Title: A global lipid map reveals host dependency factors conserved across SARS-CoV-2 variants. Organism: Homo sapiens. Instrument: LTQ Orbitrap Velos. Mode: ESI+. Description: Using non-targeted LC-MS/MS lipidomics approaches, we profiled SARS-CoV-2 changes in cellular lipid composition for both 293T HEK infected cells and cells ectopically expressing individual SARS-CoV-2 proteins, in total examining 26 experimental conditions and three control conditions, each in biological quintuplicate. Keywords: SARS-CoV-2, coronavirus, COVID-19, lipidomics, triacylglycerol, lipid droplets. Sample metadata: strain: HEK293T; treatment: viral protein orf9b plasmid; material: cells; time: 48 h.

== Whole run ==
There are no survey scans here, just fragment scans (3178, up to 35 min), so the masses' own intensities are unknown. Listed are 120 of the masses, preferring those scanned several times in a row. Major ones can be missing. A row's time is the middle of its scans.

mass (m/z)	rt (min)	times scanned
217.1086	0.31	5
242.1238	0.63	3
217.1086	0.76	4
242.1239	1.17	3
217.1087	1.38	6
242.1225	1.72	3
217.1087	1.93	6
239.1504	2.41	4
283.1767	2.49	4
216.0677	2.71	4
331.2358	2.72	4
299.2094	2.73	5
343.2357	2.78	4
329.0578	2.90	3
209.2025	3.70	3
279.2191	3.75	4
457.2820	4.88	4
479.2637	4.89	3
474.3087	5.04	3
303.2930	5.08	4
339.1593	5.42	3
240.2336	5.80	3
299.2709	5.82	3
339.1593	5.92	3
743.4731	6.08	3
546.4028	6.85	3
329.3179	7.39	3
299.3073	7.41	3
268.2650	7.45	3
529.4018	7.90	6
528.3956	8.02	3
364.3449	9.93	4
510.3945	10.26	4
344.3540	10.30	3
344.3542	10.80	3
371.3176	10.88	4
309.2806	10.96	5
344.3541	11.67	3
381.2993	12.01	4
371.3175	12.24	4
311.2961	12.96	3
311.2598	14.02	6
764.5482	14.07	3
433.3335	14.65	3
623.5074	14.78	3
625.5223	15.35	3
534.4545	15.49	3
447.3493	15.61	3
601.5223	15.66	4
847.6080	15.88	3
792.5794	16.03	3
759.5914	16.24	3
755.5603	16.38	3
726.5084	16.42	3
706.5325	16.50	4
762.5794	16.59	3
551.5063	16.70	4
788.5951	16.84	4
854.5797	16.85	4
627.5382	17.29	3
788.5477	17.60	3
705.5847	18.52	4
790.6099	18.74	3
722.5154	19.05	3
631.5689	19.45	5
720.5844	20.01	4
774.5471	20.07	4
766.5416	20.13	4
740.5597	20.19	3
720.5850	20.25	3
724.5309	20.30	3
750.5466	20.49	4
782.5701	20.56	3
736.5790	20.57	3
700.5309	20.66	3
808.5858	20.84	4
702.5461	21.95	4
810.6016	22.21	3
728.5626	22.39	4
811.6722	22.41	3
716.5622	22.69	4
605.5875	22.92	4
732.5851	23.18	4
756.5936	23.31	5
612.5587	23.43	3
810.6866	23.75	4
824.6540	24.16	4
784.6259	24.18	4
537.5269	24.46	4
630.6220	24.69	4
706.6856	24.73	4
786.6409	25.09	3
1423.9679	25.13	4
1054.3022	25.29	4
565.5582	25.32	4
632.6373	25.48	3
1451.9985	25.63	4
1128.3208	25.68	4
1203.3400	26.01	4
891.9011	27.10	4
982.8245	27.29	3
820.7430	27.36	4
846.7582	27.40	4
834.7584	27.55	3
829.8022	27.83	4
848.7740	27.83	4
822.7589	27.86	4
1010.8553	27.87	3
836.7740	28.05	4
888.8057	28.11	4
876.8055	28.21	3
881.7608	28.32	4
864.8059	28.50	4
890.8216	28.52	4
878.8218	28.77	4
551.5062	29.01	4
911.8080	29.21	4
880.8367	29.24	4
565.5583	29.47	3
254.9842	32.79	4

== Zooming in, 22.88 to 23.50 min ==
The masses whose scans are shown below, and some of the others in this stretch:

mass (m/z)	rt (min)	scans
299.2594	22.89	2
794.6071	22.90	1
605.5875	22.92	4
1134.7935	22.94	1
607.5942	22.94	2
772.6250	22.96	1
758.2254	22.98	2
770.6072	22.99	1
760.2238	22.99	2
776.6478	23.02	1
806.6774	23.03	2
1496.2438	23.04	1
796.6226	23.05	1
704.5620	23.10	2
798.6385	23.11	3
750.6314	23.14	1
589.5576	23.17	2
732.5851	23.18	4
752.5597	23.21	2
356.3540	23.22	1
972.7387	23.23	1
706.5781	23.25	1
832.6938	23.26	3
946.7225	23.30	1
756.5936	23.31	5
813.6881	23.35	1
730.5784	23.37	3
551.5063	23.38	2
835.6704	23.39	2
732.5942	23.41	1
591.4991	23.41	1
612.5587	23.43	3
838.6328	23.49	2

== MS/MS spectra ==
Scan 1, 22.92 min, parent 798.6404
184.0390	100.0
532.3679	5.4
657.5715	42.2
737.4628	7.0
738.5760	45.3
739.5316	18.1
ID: Composition C46H89NO7P+; not identified further. A better scan would help confirm this.

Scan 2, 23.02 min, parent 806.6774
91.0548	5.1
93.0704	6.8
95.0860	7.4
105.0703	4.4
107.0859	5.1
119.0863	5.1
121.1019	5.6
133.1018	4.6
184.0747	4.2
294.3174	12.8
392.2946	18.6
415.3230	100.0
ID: By mass alone: 121.1019 C9H13+, 119.0863 C9H11+, 107.0859 C8H11+, 95.0860 C7H11+, 93.0704 C7H9+, 91.0548 C7H7+. No confident formula. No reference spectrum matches.

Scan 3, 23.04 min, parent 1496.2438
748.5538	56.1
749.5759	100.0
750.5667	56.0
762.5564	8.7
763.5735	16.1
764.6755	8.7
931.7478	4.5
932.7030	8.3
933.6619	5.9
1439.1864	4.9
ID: Composition C84H173N2O14P2+; not identified further. Another ion of the same compound would help confirm this. Some main peaks are unassigned, so the spectrum may be mixed.

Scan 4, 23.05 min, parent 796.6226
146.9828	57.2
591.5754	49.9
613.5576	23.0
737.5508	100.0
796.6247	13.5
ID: Ion formula probably C44H88NNaO7P+. Class: Glycerophospholipids.
Annotated peaks:
m/z 796.6247 precursor
m/z 737.5508 C41H79NaO7P+
m/z 591.5754 C39H75O3+
m/z 146.9828 C2H5NaO4P+

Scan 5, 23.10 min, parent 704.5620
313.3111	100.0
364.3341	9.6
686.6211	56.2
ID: Ion formula probably C39H79NO7P+.
Annotated peaks:
m/z 313.3111 C20H41O2+

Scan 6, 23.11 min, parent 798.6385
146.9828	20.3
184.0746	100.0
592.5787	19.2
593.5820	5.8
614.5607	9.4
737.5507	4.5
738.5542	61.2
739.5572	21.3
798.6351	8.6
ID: Ion formula probably C46H89NO7P+. A better scan would help confirm this.

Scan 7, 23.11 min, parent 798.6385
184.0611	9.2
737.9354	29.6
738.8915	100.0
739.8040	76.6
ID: Ion formula probably C46H89NO7P+. A better scan would help confirm this. Some main peaks are unassigned, so the spectrum may be mixed.

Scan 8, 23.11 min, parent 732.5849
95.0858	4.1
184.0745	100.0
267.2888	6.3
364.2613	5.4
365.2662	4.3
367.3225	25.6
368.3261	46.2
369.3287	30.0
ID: Ion formula probably C41H81NO7P+. The selected precursor is its M+2 isotope peak.

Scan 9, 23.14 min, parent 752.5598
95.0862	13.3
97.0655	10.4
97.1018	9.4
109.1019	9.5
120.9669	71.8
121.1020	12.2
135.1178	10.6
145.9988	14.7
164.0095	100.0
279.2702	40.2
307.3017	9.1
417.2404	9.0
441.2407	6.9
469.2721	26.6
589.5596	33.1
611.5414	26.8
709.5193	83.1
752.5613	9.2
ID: Ion formula probably C41H80NNaO7P+. Class: Glycerophospholipids. A better scan would help confirm this.
Annotated peaks:
m/z 752.5613 precursor
m/z 709.5193 C39H75NaO7P+
m/z 611.5414 C39H72NaO3+
m/z 589.5596 C39H73O3+
m/z 469.2721 C23H43NaO6P+
m/z 441.2407 C21H39NaO6P+
m/z 417.2404 C19H39NaO6P+
m/z 307.3017 C21H39O+
m/z 279.2702 C19H35O+
m/z 164.0095 C2H8NNaO4P+
m/z 145.9988 C2H6NNaO3P+
m/z 135.1178 C10H15+
m/z 121.1020 C9H13+
m/z 109.1019 C8H13+
m/z 97.1018 C7H13+
m/z 97.0655 C6H9O+
m/z 95.0862 C7H11+

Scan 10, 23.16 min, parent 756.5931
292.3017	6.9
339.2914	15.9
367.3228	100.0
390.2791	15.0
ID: Composition C43H83NO7P+; not identified further. Class: Glycerophospholipids.
Annotated peaks:
m/z 390.2791 C20H41NO4P+
m/z 367.3228 C23H43O3+
m/z 339.2914 C21H39O3+
m/z 292.3017 C20H38N+

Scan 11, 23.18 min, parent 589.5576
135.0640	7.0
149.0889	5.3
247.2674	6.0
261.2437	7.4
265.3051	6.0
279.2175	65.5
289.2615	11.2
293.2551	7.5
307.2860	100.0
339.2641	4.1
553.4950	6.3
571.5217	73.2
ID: Composition C39H73O3+; not identified further. A better scan would help confirm this. Some main peaks are unassigned, so the spectrum may be mixed.

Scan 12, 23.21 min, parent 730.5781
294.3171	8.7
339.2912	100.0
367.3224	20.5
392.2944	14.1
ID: Composition C41H81NO7P+; not identified further. Class: Glycerophospholipids.
Annotated peaks:
m/z 392.2944 C20H43NO4P+
m/z 367.3224 C23H43O3+
m/z 339.2912 C21H39O3+
m/z 294.3171 C20H40N+

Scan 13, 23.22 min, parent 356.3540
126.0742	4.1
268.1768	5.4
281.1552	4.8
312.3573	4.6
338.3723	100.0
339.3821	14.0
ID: Composition C22H46NO2+; not identified further. A better scan would help confirm this. Some main peaks are unassigned, so the spectrum may be mixed.

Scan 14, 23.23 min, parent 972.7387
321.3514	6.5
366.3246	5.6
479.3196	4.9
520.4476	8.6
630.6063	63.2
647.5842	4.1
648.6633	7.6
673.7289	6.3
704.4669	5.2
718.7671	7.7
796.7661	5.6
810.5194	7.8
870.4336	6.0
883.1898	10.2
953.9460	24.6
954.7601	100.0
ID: Ion formula probably C54H102NO13+. A better scan would help confirm this.

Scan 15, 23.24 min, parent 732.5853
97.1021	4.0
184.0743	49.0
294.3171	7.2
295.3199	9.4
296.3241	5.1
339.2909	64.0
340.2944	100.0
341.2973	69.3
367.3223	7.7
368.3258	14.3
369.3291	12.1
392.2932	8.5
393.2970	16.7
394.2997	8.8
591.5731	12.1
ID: Ion formula probably C41H81NO7P+. The selected precursor is its M+2 isotope peak.

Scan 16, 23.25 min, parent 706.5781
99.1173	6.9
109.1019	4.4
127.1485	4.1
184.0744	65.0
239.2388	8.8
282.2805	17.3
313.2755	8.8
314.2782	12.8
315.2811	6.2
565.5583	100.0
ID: Composition C39H81NO7P+; not identified further. Class: Glycerophospholipids.
Annotated peaks:
m/z 565.5583 C37H73O3+
m/z 313.2755 C19H37O3+
m/z 282.2805 C18H36NO+
m/z 239.2388 C16H31O+
m/z 184.0744 C5H15NO4P+
m/z 127.1485 C9H19+
m/z 109.1019 C8H13+
m/z 99.1173 C7H15+

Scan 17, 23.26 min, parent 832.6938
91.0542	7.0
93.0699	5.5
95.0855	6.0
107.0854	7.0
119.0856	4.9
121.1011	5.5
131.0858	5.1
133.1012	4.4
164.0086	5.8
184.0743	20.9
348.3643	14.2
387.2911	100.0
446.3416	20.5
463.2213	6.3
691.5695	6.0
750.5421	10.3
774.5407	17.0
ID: By mass alone: 131.0858 C10H11+, 95.0855 C7H11+, 93.0699 C7H9+. No confident formula. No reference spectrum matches.

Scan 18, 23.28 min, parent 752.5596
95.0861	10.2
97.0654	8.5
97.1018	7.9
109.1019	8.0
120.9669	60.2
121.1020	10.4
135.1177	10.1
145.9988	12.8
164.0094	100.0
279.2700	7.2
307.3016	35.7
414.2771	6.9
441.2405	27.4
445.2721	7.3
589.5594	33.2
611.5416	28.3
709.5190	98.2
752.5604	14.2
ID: Likely formula C41H80NO7P ([M+Na]+, ion C41H80NNaO7P+). A better scan would help confirm this.
Annotated peaks:
m/z 752.5604 precursor
m/z 709.5190 C39H75NaO7P+
m/z 611.5416 C39H72NaO3+
m/z 589.5594 C39H73O3+
m/z 445.2721 C21H43NaO6P+
m/z 441.2405 C21H39NaO6P+
m/z 414.2771 C20H42NNaO4P+
m/z 307.3016 C21H39O+
m/z 279.2700 C19H35O+
m/z 164.0094 C2H8NNaO4P+
m/z 145.9988 C2H6NNaO3P+
m/z 135.1177 C10H15+
m/z 121.1020 C9H13+
m/z 109.1019 C8H13+
m/z 97.1018 C7H13+
m/z 97.0654 C6H9O+
m/z 95.0861 C7H11+

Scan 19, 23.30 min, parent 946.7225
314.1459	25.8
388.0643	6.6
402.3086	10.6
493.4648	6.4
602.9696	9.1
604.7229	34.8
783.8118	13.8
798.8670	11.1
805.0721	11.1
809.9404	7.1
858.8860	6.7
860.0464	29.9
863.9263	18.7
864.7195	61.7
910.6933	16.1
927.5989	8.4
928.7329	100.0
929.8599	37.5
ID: Ion formula probably C52H100NO13+. A better scan would help confirm this.

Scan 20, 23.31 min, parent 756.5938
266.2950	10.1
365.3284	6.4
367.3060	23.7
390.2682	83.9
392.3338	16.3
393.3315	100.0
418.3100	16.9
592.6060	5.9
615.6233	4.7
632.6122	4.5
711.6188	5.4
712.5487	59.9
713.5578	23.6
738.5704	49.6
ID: Likely formula C43H79O7P ([M+NH4]+, ion C43H83NO7P+).

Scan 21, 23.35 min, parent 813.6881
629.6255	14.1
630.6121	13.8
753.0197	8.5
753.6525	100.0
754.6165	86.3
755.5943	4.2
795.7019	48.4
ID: Ion formula probably C47H94N2O6P+. A better scan would help confirm this.

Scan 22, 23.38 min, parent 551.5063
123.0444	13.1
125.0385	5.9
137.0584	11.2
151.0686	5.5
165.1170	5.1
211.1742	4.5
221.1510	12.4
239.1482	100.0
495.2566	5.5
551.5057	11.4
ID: Composition C35H67O4+; not identified further. A better scan would help confirm this. Some main peaks are unassigned, so the spectrum may be mixed.

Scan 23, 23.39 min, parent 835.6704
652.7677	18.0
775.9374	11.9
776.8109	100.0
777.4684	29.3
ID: Composition C47H93N2NaO6P+; not identified further. A better scan would help confirm this. Some main peaks are unassigned, so the spectrum may be mixed.

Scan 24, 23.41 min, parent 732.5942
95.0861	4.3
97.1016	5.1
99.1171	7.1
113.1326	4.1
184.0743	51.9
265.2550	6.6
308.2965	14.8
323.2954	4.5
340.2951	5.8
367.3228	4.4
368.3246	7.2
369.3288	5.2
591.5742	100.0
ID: Ion formula probably C41H83NO7P+. Class: Glycerophospholipids.
Annotated peaks:
m/z 591.5742 C39H75O3+
m/z 367.3228 C23H43O3+
m/z 323.2954 C21H39O2+
m/z 308.2965 C20H38NO+
m/z 265.2550 C18H33O+
m/z 184.0743 C5H15NO4P+
m/z 113.1326 C8H17+
m/z 99.1171 C7H15+
m/z 97.1016 C7H13+
m/z 95.0861 C7H11+

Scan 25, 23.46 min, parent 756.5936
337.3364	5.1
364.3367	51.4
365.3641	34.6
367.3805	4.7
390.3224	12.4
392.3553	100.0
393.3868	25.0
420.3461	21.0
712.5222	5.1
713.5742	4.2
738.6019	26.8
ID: Composition C43H83NO7P+; not identified further. Class: Glycerophospholipids. A better scan would help confirm this.
Annotated peaks:
m/z 392.3553 C25H46NO2+

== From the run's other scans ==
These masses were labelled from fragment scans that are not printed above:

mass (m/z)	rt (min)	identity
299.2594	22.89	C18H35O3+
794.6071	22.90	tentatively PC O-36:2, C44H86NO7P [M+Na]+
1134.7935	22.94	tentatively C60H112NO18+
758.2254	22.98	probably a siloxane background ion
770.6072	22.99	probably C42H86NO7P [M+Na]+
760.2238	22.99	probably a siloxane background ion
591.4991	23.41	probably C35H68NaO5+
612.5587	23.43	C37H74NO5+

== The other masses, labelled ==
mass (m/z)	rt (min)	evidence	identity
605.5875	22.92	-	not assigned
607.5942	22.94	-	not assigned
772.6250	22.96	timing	probably [M+H]+ of the molecule that gives 794.6071 (tentatively PC O-36:2)
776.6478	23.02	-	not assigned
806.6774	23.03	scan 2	not assigned
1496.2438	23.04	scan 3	probably C84H173N2O14P2+ (the spectrum may be mixed)
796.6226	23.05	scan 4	tentatively C44H88NNaO7P+
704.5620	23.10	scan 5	tentatively C39H79NO7P+
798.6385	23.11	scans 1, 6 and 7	probably C46H89NO7P+
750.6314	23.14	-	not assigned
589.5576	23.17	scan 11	probably C39H73O3+ (the spectrum may be mixed)
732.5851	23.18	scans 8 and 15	perhaps an isotope peak of C41H81NO7P+
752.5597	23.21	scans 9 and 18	probably C41H80NO7P [M+Na]+
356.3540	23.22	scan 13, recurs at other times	probably C22H46NO2+ (the spectrum may be mixed) (perhaps background, or a peak's tail)
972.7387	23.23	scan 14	tentatively C54H102NO13+
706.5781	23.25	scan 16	C39H81NO7P+
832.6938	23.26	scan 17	not assigned
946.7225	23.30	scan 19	tentatively C52H100NO13+
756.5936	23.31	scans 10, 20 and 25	probably C43H79O7P [M+NH4]+
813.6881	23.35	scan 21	tentatively C47H94N2O6P+
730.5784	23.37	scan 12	C41H81NO7P+
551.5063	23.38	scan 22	probably C35H67O4+ (the spectrum may be mixed)
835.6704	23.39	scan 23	probably C47H93N2NaO6P+ (the spectrum may be mixed)
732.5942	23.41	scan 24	tentatively C41H83NO7P+
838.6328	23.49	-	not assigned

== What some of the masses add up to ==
- At 22.90 min, 2 masses probably come from one molecule, tentatively PC O-36:2 (C44H86NO7P): 794.6071 [M+Na]+ and 772.6250 [M+H]+.